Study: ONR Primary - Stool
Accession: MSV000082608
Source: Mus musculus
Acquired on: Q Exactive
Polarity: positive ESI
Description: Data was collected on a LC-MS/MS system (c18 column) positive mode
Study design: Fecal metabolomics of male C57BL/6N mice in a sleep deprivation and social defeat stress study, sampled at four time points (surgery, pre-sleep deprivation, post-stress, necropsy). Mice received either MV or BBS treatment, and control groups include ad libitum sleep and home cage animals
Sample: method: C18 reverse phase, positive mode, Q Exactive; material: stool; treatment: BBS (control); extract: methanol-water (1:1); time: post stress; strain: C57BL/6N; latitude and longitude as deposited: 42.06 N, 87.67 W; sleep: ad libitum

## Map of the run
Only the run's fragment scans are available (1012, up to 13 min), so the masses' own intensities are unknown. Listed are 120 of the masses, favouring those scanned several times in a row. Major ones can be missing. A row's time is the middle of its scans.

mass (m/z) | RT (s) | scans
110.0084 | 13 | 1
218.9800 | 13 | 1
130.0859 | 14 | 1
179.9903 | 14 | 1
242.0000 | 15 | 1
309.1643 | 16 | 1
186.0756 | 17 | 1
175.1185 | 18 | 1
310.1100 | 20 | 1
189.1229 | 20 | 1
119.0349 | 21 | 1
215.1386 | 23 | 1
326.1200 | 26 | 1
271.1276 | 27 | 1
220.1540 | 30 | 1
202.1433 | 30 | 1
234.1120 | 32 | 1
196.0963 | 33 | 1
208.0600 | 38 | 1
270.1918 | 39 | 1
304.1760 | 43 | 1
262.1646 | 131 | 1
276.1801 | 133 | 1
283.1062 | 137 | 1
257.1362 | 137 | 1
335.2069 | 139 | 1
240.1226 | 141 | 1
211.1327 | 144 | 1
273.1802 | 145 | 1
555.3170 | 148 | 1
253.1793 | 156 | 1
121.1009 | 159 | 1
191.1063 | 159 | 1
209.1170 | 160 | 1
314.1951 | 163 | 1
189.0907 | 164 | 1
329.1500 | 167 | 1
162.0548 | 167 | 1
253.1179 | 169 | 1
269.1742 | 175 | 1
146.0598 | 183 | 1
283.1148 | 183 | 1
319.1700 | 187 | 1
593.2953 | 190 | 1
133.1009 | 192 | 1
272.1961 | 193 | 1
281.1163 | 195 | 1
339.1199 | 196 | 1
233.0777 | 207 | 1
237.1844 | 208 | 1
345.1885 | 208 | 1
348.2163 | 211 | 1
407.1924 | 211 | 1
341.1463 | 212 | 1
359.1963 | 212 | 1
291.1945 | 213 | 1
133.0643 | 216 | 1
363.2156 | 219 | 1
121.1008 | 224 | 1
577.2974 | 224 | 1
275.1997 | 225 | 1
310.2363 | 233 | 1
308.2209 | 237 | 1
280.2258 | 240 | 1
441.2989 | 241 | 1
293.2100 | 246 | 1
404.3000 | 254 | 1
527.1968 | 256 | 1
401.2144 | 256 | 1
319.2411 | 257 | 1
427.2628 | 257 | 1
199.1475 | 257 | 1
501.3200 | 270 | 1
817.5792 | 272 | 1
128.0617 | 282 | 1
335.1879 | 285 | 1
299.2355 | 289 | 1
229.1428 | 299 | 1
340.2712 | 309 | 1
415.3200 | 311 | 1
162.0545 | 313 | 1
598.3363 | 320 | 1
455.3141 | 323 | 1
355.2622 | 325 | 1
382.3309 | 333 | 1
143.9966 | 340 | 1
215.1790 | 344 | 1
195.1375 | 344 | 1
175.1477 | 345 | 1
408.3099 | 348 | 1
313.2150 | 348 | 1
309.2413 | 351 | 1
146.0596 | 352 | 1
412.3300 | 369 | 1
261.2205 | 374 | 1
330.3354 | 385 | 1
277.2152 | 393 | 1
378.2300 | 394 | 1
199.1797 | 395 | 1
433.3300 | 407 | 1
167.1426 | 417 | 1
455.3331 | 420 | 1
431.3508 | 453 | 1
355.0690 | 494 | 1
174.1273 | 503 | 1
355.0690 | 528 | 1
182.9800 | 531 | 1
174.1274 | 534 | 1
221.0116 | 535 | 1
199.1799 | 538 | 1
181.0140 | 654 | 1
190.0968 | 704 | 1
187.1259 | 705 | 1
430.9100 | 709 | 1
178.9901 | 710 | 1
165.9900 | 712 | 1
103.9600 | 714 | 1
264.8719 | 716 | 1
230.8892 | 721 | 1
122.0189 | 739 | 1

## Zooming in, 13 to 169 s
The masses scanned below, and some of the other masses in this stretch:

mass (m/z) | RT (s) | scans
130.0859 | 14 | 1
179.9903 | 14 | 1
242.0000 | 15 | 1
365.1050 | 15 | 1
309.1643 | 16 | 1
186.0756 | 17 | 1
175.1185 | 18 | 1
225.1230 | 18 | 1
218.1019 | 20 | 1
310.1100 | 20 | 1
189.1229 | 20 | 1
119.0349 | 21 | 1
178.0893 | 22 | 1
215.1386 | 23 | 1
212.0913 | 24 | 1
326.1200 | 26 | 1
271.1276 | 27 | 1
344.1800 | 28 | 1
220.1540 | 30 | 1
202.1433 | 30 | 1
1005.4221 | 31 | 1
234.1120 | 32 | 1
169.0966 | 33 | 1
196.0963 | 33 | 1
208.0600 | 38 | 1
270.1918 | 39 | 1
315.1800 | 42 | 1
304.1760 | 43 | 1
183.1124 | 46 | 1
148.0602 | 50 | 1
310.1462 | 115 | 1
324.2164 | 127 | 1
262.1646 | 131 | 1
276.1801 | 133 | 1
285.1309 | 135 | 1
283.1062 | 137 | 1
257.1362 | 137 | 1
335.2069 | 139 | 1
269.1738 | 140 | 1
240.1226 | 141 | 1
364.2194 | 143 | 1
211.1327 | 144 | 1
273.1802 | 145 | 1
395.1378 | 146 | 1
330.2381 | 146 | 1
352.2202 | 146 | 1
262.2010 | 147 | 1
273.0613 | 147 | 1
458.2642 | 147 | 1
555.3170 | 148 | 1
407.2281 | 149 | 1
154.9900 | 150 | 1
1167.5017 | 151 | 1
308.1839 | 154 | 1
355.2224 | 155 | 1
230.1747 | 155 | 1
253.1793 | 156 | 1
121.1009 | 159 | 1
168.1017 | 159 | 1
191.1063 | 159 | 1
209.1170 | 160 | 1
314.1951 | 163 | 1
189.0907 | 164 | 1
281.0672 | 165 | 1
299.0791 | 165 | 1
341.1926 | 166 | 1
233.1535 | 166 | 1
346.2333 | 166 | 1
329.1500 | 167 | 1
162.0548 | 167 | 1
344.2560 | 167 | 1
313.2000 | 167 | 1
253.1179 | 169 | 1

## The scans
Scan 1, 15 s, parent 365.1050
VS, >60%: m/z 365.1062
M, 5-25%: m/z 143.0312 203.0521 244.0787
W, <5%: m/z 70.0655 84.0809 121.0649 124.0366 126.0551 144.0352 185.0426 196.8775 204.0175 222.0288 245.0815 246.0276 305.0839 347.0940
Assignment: Ion C12H22NaO11+, likely [M+Na]+ of C12H22O11; structure open. Estimated probability 0.96.
Ranked candidates for C12H22O11 [M+Na]+:
Kojibiose, O=CC(OC1OC(CO)C(O)C(O)C1O)C(O)C(O)C(O)CO (0.19)
O=CC(OC(C=O)C(O)C(O)C(O)CO)C(O)C(O)C(O)CO (0.07)
not listed (0.74)
Peaks:
365.1062 C12H22NaO11+ precursor
347.0940 C12H20NaO10+ (loss of H2O)
305.0839 C10H18NaO9+ (loss of C2H4O2)
203.0521 C6H12NaO6+ (loss of C6H10O5)
185.0426 C6H10NaO5+ (loss of C6H12O6)
143.0312 C4H8NaO4+
121.0649 C8H9O+

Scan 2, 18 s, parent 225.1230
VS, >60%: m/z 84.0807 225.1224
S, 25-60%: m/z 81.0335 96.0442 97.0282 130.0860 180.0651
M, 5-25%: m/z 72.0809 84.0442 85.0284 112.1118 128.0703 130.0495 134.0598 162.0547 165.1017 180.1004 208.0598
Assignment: Best ion formula, uncertain: C11H17N2O3+. Estimated probability 0.78. Class: Carboxylic acids and derivatives.
Peaks:
225.1224 C11H17N2O3+ precursor
180.0651 C9H10NO3+ (loss of C2H7N)
165.1017 C9H13N2O+ (loss of C2H4O2)
162.0547 C9H8NO2+
134.0598 C8H8NO+ (loss of C3H9NO2)
130.0860 C6H12NO2+ (loss of C5H5NO)
130.0495 C5H8NO3+ (loss of C6H9N)
128.0703 C6H10NO2+ (loss of C5H7NO)
112.1118 C7H14N+ (loss of C4H3NO3)
97.0282 C5H5O2+ (loss of C6H12N2O)
96.0442 C5H6NO+ (loss of C6H11NO2)
85.0284 C4H5O2+ (loss of C7H12N2O)
84.0807 C5H10N+ (loss of C6H7NO3)
84.0442 C4H6NO+ (loss of C7H11NO2)
81.0335 C5H5O+ (loss of C6H12N2O2)
72.0809 C4H10N+ (loss of C7H7NO3)

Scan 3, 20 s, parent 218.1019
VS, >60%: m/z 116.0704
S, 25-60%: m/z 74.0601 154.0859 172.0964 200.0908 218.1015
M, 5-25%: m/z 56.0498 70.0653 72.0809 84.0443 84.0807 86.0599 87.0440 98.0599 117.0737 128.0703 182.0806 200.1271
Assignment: Level 3: related to the [M+H]+ ion of H-thr-pro-oh, CC(O)C(N)C(=O)N1CCCC1C(=O)O, with +O -HN (+0.9840 Da). (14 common, 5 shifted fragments) Likely C9H15NO5, observed as [M+H]+. The formula is firmer than the structure.
Peaks:
218.1015 C9H16NO5+ precursor
200.0908 C9H14NO4+ (loss of H2O)
182.0806 C9H12NO3+ (loss of 2 H2O)
172.0964 C8H14NO3+ (loss of CH2O2)
154.0859 C8H12NO2+ (loss of CH2O2 + H2O)
128.0703 C6H10NO2+ (loss of C3H6O3)
116.0704 C5H10NO2+ (loss of C4H6O3)
84.0807 C5H10N+ (loss of C4H6O5)
84.0443 C4H6NO+ (loss of C5H10O4)
74.0601 C3H8NO+ (loss of C6H8O4)
72.0809 C4H10N+ (loss of C5H6O5)
70.0653 C4H8N+ (loss of C5H8O5)
56.0498 C3H6N+ (loss of C6H10O5)

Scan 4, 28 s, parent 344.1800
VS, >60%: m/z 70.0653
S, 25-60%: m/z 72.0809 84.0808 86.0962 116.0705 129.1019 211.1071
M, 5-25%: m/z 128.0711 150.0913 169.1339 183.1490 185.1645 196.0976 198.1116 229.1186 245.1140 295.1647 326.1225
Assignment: Ion C15H26N3O6+, likely [M+H]+ of C15H25N3O6; structure open. Estimated probability 0.91.
Peaks:
229.1186 C10H17N2O4+ (loss of C5H9NO2)
211.1071 C10H15N2O3+ (loss of C5H11NO3)
198.1116 C10H16NO3+ (loss of C5H10N2O3)
185.1645 C10H21N2O+ (loss of C5H5NO5)
183.1490 C10H19N2O+ (loss of C5H7NO5)
169.1339 C9H17N2O+ (loss of C6H9NO5)
150.0913 C9H12NO+ (loss of C6H14N2O5)
129.1019 C6H13N2O+
128.0711 C6H10NO2+
116.0705 C5H10NO2+
86.0962 C5H12N+
84.0808 C5H10N+
72.0809 C4H10N+
70.0653 C4H8N+

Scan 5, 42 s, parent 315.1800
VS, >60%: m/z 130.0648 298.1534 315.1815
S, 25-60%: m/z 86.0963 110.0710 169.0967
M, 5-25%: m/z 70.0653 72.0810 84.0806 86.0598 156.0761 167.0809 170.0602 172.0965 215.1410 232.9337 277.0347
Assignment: Ion C17H23N4O2+, likely [M+H]+ of C17H22N4O2; structure open. Estimated probability 0.76.
Peaks:
315.1815 C17H23N4O2+ precursor
298.1534 C17H20N3O2+ (loss of NH3)
170.0602 C11H8NO+ (loss of C6H15N3O)
169.0967 C8H13N2O2+ (loss of C9H10N2)
167.0809 C8H11N2O2+ (loss of C9H12N2)
156.0761 C6H10N3O2+ (loss of C11H13N)
130.0648 C9H8N+ (loss of C8H15N3O2)
110.0710 C5H8N3+
86.0963 C5H12N+
86.0598 C4H8NO+
84.0806 C5H10N+
72.0810 C4H10N+
70.0653 C4H8N+

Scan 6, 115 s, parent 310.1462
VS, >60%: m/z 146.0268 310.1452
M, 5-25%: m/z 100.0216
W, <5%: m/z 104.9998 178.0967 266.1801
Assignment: Ion C16H24NO3S+, likely [M+H]+ of C16H23NO3S; structure open. Estimated probability 0.98. Class: Carboxylic acids and derivatives.
Ranked candidates for C16H23NO3S [M+H]+:
CCC(C)(C)c1ccc(OCC2NC(C(=O)O)CS2)cc1 (0.16)
Cc1ccc(C(C)(C)C)c(OCC2NC(C(=O)O)CS2)c1 (0.04)
not listed (0.80)
Peaks:
310.1452 C16H24NO3S+ precursor
146.0268 C5H8NO2S+ (loss of C11H16O)
104.9998 C3H5O2S+
100.0216 C4H6NS+

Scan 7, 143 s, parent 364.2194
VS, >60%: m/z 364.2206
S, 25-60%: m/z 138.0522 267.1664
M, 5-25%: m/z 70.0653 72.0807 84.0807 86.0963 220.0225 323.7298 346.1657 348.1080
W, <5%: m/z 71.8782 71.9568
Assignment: Ion C17H31N3NaO4+, likely [M+Na]+ of C17H31N3O4; structure open. Estimated probability 0.92.
Ranked candidates for C17H31N3O4 [M+Na]+:
Ile-Leu-Pro, CCC(C)C(N)C(=O)NC(CC(C)C)C(=O)N1CCCC1C(=O)O (0.06)
Ile-Ile-Pro, CCC(C)C(N)C(=O)NC(C(=O)N1CCCC1C(=O)O)C(C)CC (0.05)
not listed (0.89)
Peaks:
364.2206 C17H31N3NaO4+ precursor
267.1664 C12H24N2NaO3+ (loss of C5H7NO)
138.0522 C5H9NNaO2+
86.0963 C5H12N+
84.0807 C5H10N+
72.0807 C4H10N+
70.0653 C4H8N+

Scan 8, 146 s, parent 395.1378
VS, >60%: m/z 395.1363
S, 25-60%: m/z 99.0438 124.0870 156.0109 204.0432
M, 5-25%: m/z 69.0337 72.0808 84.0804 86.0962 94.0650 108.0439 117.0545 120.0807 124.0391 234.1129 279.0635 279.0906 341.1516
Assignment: Ion C17H23N4O5S+, likely [M+H]+ of C17H22N4O5S; structure open. Estimated probability 0.89. Class: Benzene and substituted derivatives. This scan alone may not settle the call.
Peaks:
395.1363 C17H23N4O5S+ precursor
279.0906 C12H15N4O2S+ (loss of C5H8O3)
234.1129 C13H16NO3+ (loss of C4H7N3O2S)
156.0109 C6H6NO2S+
124.0870 C6H10N3+
124.0391 C6H6NO2+
120.0807 C8H10N+
117.0545 C5H9O3+
108.0439 C6H6NO+
99.0438 C5H7O2+
94.0650 C6H8N+
86.0962 C5H12N+
84.0804 C5H10N+
72.0808 C4H10N+
69.0337 C4H5O+

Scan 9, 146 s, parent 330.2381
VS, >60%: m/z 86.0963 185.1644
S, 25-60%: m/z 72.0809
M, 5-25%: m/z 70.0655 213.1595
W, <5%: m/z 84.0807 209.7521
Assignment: Ion C16H32N3O4+, likely [M+H]+ of C16H31N3O4; structure open. Estimated probability 0.99.
Ranked candidates for C16H31N3O4 [M+H]+:
Leu-Val-Val, CC(C)CC(N)C(=O)NC(C(=O)NC(C(=O)O)C(C)C)C(C)C (0.11)
Ile-Val-Val, CCC(C)C(N)C(=O)NC(C(=O)NC(C(=O)O)C(C)C)C(C)C (0.05)
Val-Ile-Val, CCC(C)C(NC(=O)C(N)C(C)C)C(=O)NC(C(=O)O)C(C)C (0.05)
Val-Leu-Val, CC(C)CC(NC(=O)C(N)C(C)C)C(=O)NC(C(=O)O)C(C)C (0.03)
not listed (0.76)
Peaks:
213.1595 C11H21N2O2+ (loss of C5H11NO2)
185.1644 C10H21N2O+ (loss of C6H11NO3)
86.0963 C5H12N+
84.0807 C5H10N+
72.0809 C4H10N+
70.0655 C4H8N+

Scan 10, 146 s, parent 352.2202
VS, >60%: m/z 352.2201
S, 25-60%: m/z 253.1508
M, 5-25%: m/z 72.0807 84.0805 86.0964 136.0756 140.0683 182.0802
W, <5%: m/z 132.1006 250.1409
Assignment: Comes out with scan 9, and together they fit one molecule, C16H31N3O4, as [M+H]+ there and [M+Na]+ here. The ion is then C16H31N3NaO4+.
Ranked candidates for C16H31N3O4 [M+Na]+:
Val-Ile-Val, CCC(C)C(NC(=O)C(N)C(C)C)C(=O)NC(C(=O)O)C(C)C (0.13)
Ile-Val-Val, CCC(C)C(N)C(=O)NC(C(=O)NC(C(=O)O)C(C)C)C(C)C (0.09)
Val-Leu-Val, CC(C)CC(NC(=O)C(N)C(C)C)C(=O)NC(C(=O)O)C(C)C (0.04)
not listed (0.74)
Peaks:
352.2201 C16H31N3NaO4+ precursor
253.1508 C11H22N2NaO3+ (loss of C5H9NO)
250.1409 C12H21NNaO3+ (loss of C4H10N2O)
182.0802 C9H12NO3+
140.0683 C5H11NNaO2+
136.0756 C8H10NO+
86.0964 C5H12N+
84.0805 C5H10N+
72.0807 C4H10N+

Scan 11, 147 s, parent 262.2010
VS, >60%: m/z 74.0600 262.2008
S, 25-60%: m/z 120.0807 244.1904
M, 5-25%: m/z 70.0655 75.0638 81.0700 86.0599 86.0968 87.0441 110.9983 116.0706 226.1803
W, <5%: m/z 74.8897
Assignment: Ion C13H28NO4+, likely [M+H]+ of C13H27NO4; structure open. Estimated probability 0.85.
Peaks:
262.2008 C13H28NO4+ precursor
244.1904 C13H26NO3+ (loss of H2O)
226.1803 C13H24NO2+ (loss of 2 H2O)
120.0807 C8H10N+
116.0706 C5H10NO2+ (loss of C8H18O2)
87.0441 C4H7O2+ (loss of C9H21NO2)
86.0968 C5H12N+ (loss of C8H16O4)
86.0599 C4H8NO+ (loss of C9H20O3)
81.0700 C6H9+
74.0600 C3H8NO+ (loss of C10H20O3)
70.0655 C4H8N+ (loss of C9H20O4)

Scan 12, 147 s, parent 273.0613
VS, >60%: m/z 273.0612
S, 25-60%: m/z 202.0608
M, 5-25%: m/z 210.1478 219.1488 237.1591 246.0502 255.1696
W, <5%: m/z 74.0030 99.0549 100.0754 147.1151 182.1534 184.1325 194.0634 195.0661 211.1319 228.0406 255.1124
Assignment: Best ion formula, uncertain: C12H9N4O4+. This scan alone may not settle the call.

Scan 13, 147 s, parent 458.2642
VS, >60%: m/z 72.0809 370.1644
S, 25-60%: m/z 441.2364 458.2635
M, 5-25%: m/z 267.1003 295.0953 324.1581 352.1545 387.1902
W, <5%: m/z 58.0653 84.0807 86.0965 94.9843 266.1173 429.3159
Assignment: Ion C25H36N3O5+, likely [M+H]+ of C25H35N3O5; structure open. This scan alone may not settle the call. Estimated probability 0.73.
Peaks:
458.2635 C25H36N3O5+ precursor
441.2364 C25H33N2O5+ (loss of NH3)
387.1902 C21H27N2O5+ (loss of C4H9N)
370.1644 C21H24NO5+ (loss of C4H12N2)
324.1581 C20H22NO3+ (loss of C5H14N2O2)
267.1003 C17H15O3+ (loss of C8H21N3O2)
84.0807 C5H10N+
72.0809 C4H10N+

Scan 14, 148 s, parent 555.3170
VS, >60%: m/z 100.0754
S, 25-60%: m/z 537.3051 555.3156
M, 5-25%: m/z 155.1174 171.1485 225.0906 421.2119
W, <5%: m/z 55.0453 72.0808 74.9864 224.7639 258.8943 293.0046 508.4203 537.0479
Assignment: Best ion formula, uncertain: C30H43N4O6+. This scan alone may not settle the call. Estimated probability 0.69.
Peaks:
555.3156 C30H43N4O6+ precursor
537.3051 C30H41N4O5+ (loss of H2O)
421.2119 C25H29N2O4+ (loss of C5H14N2O2)
225.0906 C15H13O2+
171.1485 C9H19N2O+
155.1174 C8H15N2O+
100.0754 C5H10NO+

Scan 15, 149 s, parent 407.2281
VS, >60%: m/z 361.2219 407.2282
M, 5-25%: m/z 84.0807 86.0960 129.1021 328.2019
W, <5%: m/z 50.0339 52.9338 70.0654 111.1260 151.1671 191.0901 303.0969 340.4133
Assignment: Best ion formula, uncertain: C20H31N4O5+. This spectrum alone may not be enough to confirm it. Estimated probability 0.69.
Ranked candidates for C20H30N4O5 [M+H]+:
Ile-Gln-Phe, CCC(C)C(N)C(=O)NC(CCC(N)=O)C(=O)NC(Cc1ccccc1)C(=O)O (0.22)
Leu-Gln-Phe, CC(C)CC(N)C(=O)NC(CCC(N)=O)C(=O)NC(Cc1ccccc1)C(=O)O (0.07)
not listed (0.71)
Peaks:
407.2282 C20H31N4O5+ precursor
361.2219 C19H29N4O3+ (loss of CH2O2)
328.2019 C19H26N3O2+ (loss of CH5NO3)
129.1021 C6H13N2O+
86.0960 C5H12N+
84.0807 C5H10N+
70.0654 C4H8N+

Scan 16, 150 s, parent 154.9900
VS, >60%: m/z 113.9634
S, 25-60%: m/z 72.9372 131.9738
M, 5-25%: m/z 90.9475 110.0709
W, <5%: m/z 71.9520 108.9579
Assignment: Reads as inorganic or metal-containing ion. Estimated probability 0.80.

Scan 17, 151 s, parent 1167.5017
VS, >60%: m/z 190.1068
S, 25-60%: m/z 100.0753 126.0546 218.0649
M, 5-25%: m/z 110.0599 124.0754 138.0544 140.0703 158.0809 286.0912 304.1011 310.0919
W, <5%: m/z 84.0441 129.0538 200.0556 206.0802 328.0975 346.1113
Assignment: Small ions: 158.0809 C7H12NO3+, 140.0703 C7H10NO2+, 126.0546 C6H8NO2+, 124.0754 C7H10NO+, 110.0599 C6H8NO+, 100.0753 C5H10NO+. Formula: undetermined. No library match.

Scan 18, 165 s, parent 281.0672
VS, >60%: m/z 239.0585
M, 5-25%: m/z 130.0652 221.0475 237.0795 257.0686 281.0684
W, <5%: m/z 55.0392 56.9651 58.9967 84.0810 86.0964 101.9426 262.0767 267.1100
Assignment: Neutral losses: C2H4O2 to 221.0475. Small ions: 130.0652 C9H8N+. Ranked ion formulas (unconfirmed): C13H14ClN2O3+ 0.24. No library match.

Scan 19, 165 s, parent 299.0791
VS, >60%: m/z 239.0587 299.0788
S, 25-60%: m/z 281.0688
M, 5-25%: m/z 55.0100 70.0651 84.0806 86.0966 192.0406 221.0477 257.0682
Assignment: Reads as metal adduct ion. Estimated probability 0.52.

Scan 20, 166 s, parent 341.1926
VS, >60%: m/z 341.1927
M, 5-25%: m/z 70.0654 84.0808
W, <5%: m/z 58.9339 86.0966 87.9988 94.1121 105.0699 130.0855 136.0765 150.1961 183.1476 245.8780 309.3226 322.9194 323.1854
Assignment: Small ions: 105.0699 C8H9+, 86.0966 C5H12N+, 84.0808 C5H10N+, 70.0654 C4H8N+. Often a marker: 86.0966 (leucine or isoleucine immonium), 84.0808 (lysine or pipecolate immonium), 70.0654 (proline immonium); isomers are possible. Formula: undetermined. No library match.

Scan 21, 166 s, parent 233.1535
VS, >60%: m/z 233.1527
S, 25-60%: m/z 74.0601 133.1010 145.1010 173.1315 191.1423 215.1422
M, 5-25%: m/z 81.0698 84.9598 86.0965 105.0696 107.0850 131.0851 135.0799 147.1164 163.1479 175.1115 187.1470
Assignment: Neutral losses: H2O to 215.1422, C2H2O to 191.1423. Small ions: 173.1315 C13H17+, 163.1479 C12H19+, 147.1164 C11H15+, 145.1010 C11H13+, 133.1010 C10H13+, 131.0851 C10H11+, 107.0850 C8H11+, 105.0696 C8H9+, 86.0965 C5H12N+, 81.0698 C6H9+. Often a marker: 86.0965 (leucine or isoleucine immonium); isomers are possible. Formula: undetermined. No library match.

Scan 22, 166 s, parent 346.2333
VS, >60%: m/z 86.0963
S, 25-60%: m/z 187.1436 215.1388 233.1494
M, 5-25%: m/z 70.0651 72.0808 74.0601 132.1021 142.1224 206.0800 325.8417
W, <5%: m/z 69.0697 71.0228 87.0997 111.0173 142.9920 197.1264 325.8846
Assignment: Ion C16H32N3O5+, likely [M+H]+ of C16H31N3O5; structure open. Estimated probability 0.96. Class: Polypeptides.
Ranked candidates for C16H31N3O5 [M+H]+:
Thr-Ile-Ile, CCC(C)C(NC(=O)C(NC(=O)C(N)C(C)O)C(C)CC)C(=O)O (0.13)
Thr-Ile-Leu, CCC(C)C(NC(=O)C(N)C(C)O)C(=O)NC(CC(C)C)C(=O)O (0.07)
Thr-Leu-Ile, CCC(C)C(NC(=O)C(CC(C)C)NC(=O)C(N)C(C)O)C(=O)O (0.05)
not listed (0.75)
Peaks:
233.1494 C10H21N2O4+ (loss of C6H11NO)
215.1388 C10H19N2O3+ (loss of C6H13NO2)
187.1436 C9H19N2O2+ (loss of C7H13NO3)
142.1224 C8H16NO+
132.1021 C6H14NO2+
86.0963 C5H12N+
74.0601 C3H8NO+
72.0808 C4H10N+
70.0651 C4H8N+
69.0697 C5H9+

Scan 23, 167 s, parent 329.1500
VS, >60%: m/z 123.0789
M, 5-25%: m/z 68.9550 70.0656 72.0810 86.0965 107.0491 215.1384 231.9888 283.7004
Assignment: Small ions: 107.0491 C7H7O+, 86.0965 C5H12N+, 72.0810 C4H10N+, 70.0656 C4H8N+. Often a marker: 86.0965 (leucine or isoleucine immonium), 70.0656 (proline immonium); isomers are possible. Formula: undetermined. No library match.

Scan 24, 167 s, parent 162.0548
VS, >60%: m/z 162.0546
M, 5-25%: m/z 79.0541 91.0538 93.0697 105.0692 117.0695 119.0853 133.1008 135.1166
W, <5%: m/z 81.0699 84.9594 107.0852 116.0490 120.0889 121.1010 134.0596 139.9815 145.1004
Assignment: Best ion formula, uncertain: C9H8NO2+.

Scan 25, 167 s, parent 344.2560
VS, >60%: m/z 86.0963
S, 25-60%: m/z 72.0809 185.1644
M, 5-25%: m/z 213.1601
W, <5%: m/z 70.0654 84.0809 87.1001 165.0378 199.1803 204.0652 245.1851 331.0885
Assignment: Small ions: 86.0963 C5H12N+, 72.0809 C4H10N+. Often a marker: 86.0963 (leucine or isoleucine immonium); isomers are possible. Formula: undetermined. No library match.

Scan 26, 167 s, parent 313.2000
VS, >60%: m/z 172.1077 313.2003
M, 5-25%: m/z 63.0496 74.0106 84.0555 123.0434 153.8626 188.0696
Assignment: Best ion formula, uncertain: C17H29O5+. This ion alone may not settle the call.

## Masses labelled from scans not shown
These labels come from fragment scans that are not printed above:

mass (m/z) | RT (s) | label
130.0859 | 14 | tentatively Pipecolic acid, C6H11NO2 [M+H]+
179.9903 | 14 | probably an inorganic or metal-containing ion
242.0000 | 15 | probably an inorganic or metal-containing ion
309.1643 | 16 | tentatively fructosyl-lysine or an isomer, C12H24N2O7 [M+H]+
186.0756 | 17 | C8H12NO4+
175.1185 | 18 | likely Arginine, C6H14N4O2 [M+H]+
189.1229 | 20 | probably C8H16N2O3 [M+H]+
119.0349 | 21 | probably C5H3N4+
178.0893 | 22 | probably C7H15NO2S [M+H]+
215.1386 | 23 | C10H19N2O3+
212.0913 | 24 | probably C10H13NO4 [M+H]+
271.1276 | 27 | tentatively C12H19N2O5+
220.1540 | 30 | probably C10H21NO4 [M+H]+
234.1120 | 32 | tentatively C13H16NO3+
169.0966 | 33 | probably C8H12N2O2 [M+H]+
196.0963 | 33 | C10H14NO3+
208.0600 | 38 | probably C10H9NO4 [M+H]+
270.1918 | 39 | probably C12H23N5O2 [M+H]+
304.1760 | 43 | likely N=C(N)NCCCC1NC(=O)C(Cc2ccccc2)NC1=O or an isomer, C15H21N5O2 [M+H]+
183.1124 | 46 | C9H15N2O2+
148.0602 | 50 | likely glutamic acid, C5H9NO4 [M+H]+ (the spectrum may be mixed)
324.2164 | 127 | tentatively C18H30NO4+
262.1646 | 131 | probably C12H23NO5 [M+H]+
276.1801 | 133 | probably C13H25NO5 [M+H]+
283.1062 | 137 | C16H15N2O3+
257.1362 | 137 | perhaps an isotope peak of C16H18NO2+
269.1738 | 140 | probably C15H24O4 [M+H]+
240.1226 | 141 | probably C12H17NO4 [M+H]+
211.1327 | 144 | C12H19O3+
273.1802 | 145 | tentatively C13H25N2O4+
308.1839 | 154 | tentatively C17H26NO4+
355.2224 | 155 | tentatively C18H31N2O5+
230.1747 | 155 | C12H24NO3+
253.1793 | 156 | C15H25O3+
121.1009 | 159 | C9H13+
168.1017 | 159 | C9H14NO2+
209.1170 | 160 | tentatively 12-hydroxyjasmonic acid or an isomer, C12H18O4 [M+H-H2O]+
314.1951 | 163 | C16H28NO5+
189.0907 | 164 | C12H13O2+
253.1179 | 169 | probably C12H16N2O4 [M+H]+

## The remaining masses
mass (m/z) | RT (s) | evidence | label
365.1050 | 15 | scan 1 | probably C12H22O11 [M+Na]+
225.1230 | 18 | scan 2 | tentatively C11H17N2O3+
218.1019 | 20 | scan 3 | probably C9H15NO5 [M+H]+
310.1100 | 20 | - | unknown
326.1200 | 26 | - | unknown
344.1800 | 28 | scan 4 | probably C15H25N3O6 [M+H]+
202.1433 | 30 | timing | probably [M+H-H2O]+ of the molecule that gives 220.1540 (C10H21NO4)
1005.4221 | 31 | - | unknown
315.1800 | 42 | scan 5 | probably C17H22N4O2 [M+H]+
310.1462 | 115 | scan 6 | probably C16H23NO3S [M+H]+
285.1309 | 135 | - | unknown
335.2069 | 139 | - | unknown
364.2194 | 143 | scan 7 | probably C17H31N3O4 [M+Na]+
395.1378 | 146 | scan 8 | probably C17H22N4O5S [M+H]+
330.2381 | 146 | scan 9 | probably C16H31N3O4 [M+H]+
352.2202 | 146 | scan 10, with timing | probably [M+Na]+ of the molecule that gives 330.2381 (C16H31N3O4)
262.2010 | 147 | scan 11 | probably C13H27NO4 [M+H]+
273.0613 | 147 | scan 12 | tentatively C12H9N4O4+
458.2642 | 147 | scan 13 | probably C25H35N3O5 [M+H]+
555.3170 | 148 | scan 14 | tentatively C30H43N4O6+
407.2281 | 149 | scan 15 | tentatively C20H31N4O5+
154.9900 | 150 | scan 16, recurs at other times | probably an inorganic or metal-containing ion (perhaps background, or a peak's tail)
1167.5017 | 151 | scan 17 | unknown
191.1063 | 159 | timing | probably [M+H-2H2O]+ of the molecule that gives 209.1170 (tentatively 12-hydroxyjasmonic acid or an isomer)
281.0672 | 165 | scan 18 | unknown
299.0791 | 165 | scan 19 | probably a metal adduct ion
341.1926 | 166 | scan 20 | unknown
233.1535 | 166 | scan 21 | unknown
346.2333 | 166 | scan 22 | probably C16H31N3O5 [M+H]+
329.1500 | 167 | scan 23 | unknown
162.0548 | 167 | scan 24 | tentatively C9H8NO2+
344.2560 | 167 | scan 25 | unknown
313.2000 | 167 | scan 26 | tentatively C17H29O5+

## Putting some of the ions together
- At 30 s, 2 masses probably come from one molecule, C10H21NO4: 220.1540 [M+H]+ and 202.1433 [M+H-H2O]+.
- At 146 s, 2 masses probably come from one molecule, C16H31N3O4: 330.2381 [M+H]+ and 352.2202 [M+Na]+.
- At 160 s, 2 masses probably come from one molecule, tentatively 12-hydroxyjasmonic acid or an isomer (C12H18O4): 209.1170 [M+H-H2O]+ and 191.1063 [M+H-2H2O]+.